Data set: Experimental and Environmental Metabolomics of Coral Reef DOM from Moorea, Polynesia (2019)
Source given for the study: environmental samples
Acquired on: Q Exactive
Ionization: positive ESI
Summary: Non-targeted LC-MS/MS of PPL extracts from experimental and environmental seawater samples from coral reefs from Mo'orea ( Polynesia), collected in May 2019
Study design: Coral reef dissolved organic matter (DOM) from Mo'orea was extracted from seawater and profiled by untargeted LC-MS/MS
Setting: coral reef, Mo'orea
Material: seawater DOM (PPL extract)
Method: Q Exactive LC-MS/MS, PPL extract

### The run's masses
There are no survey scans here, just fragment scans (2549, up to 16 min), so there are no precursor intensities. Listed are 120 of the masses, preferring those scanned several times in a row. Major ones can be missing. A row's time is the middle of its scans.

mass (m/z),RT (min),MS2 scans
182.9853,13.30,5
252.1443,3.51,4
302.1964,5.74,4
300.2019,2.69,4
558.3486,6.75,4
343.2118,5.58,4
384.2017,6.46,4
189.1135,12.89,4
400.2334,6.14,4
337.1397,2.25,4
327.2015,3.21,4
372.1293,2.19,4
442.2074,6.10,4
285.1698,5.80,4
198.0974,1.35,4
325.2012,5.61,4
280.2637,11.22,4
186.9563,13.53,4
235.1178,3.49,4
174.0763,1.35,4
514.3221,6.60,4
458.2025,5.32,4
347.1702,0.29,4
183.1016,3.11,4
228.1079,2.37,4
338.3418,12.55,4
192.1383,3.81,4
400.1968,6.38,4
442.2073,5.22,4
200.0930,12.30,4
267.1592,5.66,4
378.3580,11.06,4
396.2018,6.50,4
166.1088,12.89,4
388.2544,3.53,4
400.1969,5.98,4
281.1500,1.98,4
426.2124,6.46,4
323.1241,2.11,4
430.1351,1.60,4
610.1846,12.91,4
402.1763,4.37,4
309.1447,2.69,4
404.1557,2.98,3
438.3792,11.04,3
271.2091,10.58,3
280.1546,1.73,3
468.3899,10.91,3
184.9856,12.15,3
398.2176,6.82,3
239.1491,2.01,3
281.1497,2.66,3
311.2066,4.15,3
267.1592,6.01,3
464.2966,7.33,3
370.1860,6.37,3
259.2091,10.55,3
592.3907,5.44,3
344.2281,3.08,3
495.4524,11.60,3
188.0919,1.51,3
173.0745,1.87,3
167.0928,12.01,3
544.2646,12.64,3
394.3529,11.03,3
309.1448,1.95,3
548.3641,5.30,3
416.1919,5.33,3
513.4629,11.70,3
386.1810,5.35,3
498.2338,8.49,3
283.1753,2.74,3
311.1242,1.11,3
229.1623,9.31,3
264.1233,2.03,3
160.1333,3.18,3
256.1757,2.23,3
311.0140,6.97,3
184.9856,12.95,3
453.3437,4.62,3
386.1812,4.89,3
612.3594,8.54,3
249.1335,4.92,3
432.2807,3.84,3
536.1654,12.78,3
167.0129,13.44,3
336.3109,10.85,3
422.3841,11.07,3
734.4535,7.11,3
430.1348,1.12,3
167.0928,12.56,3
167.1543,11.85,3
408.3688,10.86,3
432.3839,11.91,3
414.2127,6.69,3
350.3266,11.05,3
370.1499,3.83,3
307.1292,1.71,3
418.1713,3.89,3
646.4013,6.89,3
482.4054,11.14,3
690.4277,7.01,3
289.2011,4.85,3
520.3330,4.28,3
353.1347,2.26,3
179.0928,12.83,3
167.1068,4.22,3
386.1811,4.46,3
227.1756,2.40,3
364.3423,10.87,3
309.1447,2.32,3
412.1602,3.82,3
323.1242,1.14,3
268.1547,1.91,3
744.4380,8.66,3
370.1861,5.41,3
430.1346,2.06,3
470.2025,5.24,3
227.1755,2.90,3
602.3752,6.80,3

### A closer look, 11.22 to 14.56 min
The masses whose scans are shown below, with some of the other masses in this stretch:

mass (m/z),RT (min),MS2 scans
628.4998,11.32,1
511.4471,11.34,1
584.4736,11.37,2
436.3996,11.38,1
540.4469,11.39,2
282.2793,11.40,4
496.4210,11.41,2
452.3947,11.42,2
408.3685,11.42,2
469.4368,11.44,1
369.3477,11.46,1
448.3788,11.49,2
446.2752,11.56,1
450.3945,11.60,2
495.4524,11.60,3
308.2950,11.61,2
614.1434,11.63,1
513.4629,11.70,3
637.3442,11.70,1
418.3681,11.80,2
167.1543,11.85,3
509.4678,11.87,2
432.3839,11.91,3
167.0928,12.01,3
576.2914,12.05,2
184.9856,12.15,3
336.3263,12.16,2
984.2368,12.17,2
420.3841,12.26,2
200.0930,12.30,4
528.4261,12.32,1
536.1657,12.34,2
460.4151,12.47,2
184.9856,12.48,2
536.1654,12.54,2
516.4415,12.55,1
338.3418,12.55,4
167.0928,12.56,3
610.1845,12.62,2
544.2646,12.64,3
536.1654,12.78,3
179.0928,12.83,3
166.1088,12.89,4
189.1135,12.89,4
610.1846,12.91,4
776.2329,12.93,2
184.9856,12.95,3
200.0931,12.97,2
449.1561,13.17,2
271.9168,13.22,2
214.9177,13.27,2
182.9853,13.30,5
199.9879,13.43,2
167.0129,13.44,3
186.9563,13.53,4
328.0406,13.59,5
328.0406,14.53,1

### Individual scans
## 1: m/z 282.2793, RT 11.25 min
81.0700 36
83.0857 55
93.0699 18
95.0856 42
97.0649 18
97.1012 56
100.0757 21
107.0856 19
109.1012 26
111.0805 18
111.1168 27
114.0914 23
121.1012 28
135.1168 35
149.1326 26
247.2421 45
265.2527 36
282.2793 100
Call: Assigned product ions: 97.1012 C7H13+, 83.0857 C6H11+. A weak lead: FA 18:1 amide, C18H35NO, [M+H]+. Estimated probability 0.64.

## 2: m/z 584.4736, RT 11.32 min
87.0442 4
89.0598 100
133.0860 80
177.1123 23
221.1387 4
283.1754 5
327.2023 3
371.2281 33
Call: Assigned ions: 371.2281 C16H35O9+, 283.1754 C12H27O7+, 177.1123 C8H17O4+, 133.0860 C6H13O3+, 89.0598 C4H9O2+, 87.0442 C4H7O2+. Tentatively CCCCCCCCCCCCCCOCCOCCOCCOCCOCCOCCOCCOCCO or a related isomer (C30H62O9, [M+NH4]+). Estimated probability 0.60.

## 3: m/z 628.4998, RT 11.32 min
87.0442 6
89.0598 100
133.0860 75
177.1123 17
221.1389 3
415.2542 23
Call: Peaks explained: 415.2542 C18H39O10+, 177.1123 C8H17O4+, 133.0860 C6H13O3+, 89.0598 C4H9O2+. Tentatively CCCCCCCCCCCCCCOCCOCCOCCOCCOCCOCCOCCOCCOCCO or a related isomer (C32H66O10, [M+NH4]+). Estimated probability 0.66.

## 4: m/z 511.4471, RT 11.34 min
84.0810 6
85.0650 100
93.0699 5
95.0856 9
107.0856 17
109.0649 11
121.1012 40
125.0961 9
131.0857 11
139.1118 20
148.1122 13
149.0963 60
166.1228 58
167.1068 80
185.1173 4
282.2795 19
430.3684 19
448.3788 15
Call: Assigned ions: 167.1068 C10H15O2+, 166.1228 C10H16NO+, 149.0963 C10H13O+, 139.1118 C9H15O+, 121.1012 C9H13+, 85.0650 C5H9O+. Tentative composition C30H59N2O4+. Estimated probability 0.65.

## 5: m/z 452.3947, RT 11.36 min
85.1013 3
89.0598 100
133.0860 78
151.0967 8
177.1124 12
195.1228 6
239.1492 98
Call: Fragment formulas: 239.1492 C10H23O6+, 151.0967 C6H15O4+. [M+NH4]+ of C24H50O6; probably CCCCCCCCCCCCCCOCCOCCOCCOCCOCCO or a near isomer. Estimated probability 0.75.

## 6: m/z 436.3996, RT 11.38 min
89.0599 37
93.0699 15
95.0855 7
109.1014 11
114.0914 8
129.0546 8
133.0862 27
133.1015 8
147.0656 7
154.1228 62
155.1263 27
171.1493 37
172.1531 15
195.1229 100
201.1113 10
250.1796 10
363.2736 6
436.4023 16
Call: Fragments: 195.1229 C8H19O5+, 154.1228 C9H16NO+, 93.0699 C7H9+. Tentative composition C24H54NO5+. Estimated probability 0.86.

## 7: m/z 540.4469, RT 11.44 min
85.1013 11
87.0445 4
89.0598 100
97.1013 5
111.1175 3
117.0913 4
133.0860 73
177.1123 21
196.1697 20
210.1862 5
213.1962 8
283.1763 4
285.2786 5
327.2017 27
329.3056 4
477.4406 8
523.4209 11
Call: Assigned ions: 523.4209 C28H59O8+, 327.2017 C14H31O8+, 196.1697 C12H22NO+. Tentatively CCCCCCCCCCCCCCOCCOCCOCCOCCOCCOCCOCCO or a related isomer (C28H58O8, [M+NH4]+). Estimated probability 0.57.

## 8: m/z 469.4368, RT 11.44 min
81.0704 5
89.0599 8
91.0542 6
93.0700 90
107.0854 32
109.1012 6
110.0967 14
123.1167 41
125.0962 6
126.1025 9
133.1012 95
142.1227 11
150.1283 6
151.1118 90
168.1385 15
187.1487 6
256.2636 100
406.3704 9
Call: Assigned ions: 256.2636 C16H34NO+, 133.1012 C10H13+, 93.0700 C7H9+. A weak lead: Cer 28:2;O2, C28H53NO3, [M+NH4]+. Estimated probability 0.51.

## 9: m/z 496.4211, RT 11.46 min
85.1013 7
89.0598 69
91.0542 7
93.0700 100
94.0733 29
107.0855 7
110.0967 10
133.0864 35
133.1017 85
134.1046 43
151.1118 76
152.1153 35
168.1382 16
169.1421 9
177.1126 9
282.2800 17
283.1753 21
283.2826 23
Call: Likely formula C26H54O7 ([M+NH4]+, ion C26H58NO7+). Estimated probability 0.71.
Chance of each structure for C26H54O7 [M+NH4]+: 3,6,9,12,15,18-Hexaoxadotriacontan-1-ol, CCCCCCCCCCCCCCOCCOCCOCCOCCOCCOCCO (0.34); not listed (0.66)

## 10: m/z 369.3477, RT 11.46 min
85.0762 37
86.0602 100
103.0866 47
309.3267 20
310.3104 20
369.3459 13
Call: Assigned product ions: 309.3267 C20H41N2+, 103.0866 C4H11N2O+, 86.0602 C4H8NO+, 85.0762 C4H9N2+. Likely formula C22H44N2O2 ([M+H]+, ion C22H45N2O2+). Estimated probability 0.98.
Chance of each structure for C22H44N2O2 [M+H]+: CCCCCCCCCCCCCCCCCC(=O)NCCNC(C)=O (in silico) (0.17); not listed (0.83)

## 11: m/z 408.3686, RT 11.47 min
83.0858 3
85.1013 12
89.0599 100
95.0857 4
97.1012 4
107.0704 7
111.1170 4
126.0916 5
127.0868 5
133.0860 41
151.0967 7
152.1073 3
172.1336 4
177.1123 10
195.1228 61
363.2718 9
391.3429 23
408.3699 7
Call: Fragments: 391.3429 C22H47O5+, 195.1228 C8H19O5+, 85.1013 C6H13+. Tentatively 2-[2-[2-(2-tetradecoxyethoxy)ethoxy]ethoxy]ethanol, CCCCCCCCCCCCCCOCCOCCOCCOCCO or a related isomer (C22H46O5, [M+NH4]+). Estimated probability 0.67.

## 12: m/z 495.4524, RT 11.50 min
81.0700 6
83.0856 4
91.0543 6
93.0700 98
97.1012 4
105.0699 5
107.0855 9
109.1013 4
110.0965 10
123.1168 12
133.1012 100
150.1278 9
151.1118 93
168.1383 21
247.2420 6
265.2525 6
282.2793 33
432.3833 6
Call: Tentative composition C30H59N2O3+. This ion alone may not settle the call. Estimated probability 0.71.

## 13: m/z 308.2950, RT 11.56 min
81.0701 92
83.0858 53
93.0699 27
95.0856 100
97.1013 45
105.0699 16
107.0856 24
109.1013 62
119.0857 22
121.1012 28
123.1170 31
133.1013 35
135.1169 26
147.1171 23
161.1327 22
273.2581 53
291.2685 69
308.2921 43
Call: Assigned ions: 291.2685 C20H35O+, 109.1013 C8H13+, 95.0856 C7H11+, 81.0701 C6H9+. A weak lead: FA 20:2 amide, C20H37NO, [M+H]+. Estimated probability 0.50.

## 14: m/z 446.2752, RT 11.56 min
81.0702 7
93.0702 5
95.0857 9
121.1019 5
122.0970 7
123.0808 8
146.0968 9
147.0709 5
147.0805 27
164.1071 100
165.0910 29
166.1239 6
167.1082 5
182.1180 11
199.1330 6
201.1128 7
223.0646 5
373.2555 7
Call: The ion is C22H40NO8+. This scan alone may not settle the call. Estimated probability 0.96.

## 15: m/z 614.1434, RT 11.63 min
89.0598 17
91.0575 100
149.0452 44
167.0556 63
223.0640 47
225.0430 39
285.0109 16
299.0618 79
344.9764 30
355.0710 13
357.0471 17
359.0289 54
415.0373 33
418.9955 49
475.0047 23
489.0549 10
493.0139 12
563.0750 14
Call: Likely siloxane background ion. Estimated probability 0.95.

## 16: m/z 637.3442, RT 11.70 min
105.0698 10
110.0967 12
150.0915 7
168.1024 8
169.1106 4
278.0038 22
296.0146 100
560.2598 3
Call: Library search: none. Tentative formulas, best first: C31H49N4O10+ 0.11. Fragments with one fitting formula: 168.1024 C9H14NO2+, 150.0915 C9H12NO+, 110.0967 C7H12N+, 105.0698 C8H9+.

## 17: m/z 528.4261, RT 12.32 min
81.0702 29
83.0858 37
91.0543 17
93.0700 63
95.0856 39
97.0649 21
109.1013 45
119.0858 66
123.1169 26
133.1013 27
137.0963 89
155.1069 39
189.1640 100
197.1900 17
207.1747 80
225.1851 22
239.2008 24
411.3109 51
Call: Fragments: 207.1747 C14H23O+, 189.1640 C14H21+, 137.0963 C9H13O+. The ion is C30H58NO6+. Estimated probability 1.00.

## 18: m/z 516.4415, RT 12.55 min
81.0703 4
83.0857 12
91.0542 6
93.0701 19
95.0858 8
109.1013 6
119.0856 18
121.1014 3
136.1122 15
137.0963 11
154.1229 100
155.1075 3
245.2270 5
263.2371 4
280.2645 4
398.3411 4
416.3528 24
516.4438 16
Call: Peaks explained: 416.3528 C27H46NO2+, 154.1229 C9H16NO+. The ion is C33H58NO3+. Estimated probability 0.97.

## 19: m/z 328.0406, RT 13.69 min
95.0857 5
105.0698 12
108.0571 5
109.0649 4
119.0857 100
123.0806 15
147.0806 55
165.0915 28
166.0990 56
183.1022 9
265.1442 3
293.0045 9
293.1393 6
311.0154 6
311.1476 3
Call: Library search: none. Tentative formulas, best first: C14H15ClNO4S+ 0.40. Fragments with one fitting formula: 123.0806 C8H11O+, 119.0857 C9H11+, 105.0698 C8H9+.

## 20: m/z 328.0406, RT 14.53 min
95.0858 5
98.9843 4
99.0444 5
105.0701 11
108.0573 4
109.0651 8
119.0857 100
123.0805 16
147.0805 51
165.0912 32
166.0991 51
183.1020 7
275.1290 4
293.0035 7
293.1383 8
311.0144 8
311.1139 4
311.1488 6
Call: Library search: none. Tentative formulas, best first: C14H15ClNO4S+ 0.39. Fragments with one fitting formula: 123.0805 C8H11O+, 119.0857 C9H11+, 109.0651 C7H9O+, 105.0701 C8H9+, 99.0444 C5H7O2+.

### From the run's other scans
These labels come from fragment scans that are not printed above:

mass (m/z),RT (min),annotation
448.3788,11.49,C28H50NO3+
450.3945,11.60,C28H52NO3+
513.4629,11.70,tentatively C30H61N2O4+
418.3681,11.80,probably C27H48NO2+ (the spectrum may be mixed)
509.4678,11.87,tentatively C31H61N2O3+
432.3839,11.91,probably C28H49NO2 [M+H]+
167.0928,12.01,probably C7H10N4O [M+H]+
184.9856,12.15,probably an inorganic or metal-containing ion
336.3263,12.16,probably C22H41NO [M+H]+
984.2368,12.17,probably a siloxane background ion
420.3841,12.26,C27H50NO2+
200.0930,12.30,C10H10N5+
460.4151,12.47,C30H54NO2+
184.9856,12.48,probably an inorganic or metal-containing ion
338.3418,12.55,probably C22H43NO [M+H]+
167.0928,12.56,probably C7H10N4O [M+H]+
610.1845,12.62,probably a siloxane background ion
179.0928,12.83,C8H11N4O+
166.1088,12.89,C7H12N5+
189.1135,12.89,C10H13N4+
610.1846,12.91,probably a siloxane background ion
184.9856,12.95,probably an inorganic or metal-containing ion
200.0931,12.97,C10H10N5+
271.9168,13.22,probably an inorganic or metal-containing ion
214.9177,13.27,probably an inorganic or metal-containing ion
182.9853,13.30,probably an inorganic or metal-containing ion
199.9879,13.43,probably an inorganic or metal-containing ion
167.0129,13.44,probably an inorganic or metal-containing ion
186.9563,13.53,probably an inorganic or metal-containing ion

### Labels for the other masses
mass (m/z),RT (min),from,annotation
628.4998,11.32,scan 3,"tentatively CCCCCCCCCCCCCCOCCOCCOCCOCCOCCOCCOCCOCCOCCO or an isomer, C32H66O10 [M+NH4]+, usually a lab contaminant"
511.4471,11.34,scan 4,tentatively C30H59N2O4+
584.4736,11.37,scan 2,"tentatively CCCCCCCCCCCCCCOCCOCCOCCOCCOCCOCCOCCOCCO or an isomer, C30H62O9 [M+NH4]+, usually a lab contaminant"
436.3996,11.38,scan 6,tentatively C24H54NO5+
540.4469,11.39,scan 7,"tentatively CCCCCCCCCCCCCCOCCOCCOCCOCCOCCOCCOCCO or an isomer, C28H58O8 [M+NH4]+, usually a lab contaminant"
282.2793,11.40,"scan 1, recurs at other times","tentatively FA 18:1 amide, C18H35NO [M+H]+, usually a lab contaminant (perhaps background, or a peak's tail)"
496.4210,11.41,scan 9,"probably C26H54O7 [M+NH4]+, in a PEG-type series, so probably a contaminant"
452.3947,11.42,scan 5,"likely CCCCCCCCCCCCCCOCCOCCOCCOCCOCCO or an isomer, C24H50O6 [M+NH4]+, usually a lab contaminant"
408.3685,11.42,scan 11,"tentatively 2-[2-[2-(2-tetradecoxyethoxy)ethoxy]ethoxy]ethanol or an isomer, C22H46O5 [M+NH4]+, usually a lab contaminant"
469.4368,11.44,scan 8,"tentatively Cer 28:2;O2, C28H53NO3 [M+NH4]+"
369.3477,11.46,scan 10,probably C22H44N2O2 [M+H]+
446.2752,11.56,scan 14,probably C22H40NO8+
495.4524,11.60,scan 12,tentatively C30H59N2O3+
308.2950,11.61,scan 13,"tentatively FA 20:2 amide, C20H37NO [M+H]+"
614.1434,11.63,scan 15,probably a siloxane background ion
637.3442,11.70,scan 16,unknown
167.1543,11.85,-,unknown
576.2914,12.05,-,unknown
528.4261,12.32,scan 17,C30H58NO6+
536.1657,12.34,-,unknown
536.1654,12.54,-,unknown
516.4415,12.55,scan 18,C33H58NO3+
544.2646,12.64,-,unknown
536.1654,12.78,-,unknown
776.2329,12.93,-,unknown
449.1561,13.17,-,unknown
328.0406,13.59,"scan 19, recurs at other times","unknown (perhaps background, or a peak's tail)"
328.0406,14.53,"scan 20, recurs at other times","unknown (perhaps background, or a peak's tail)"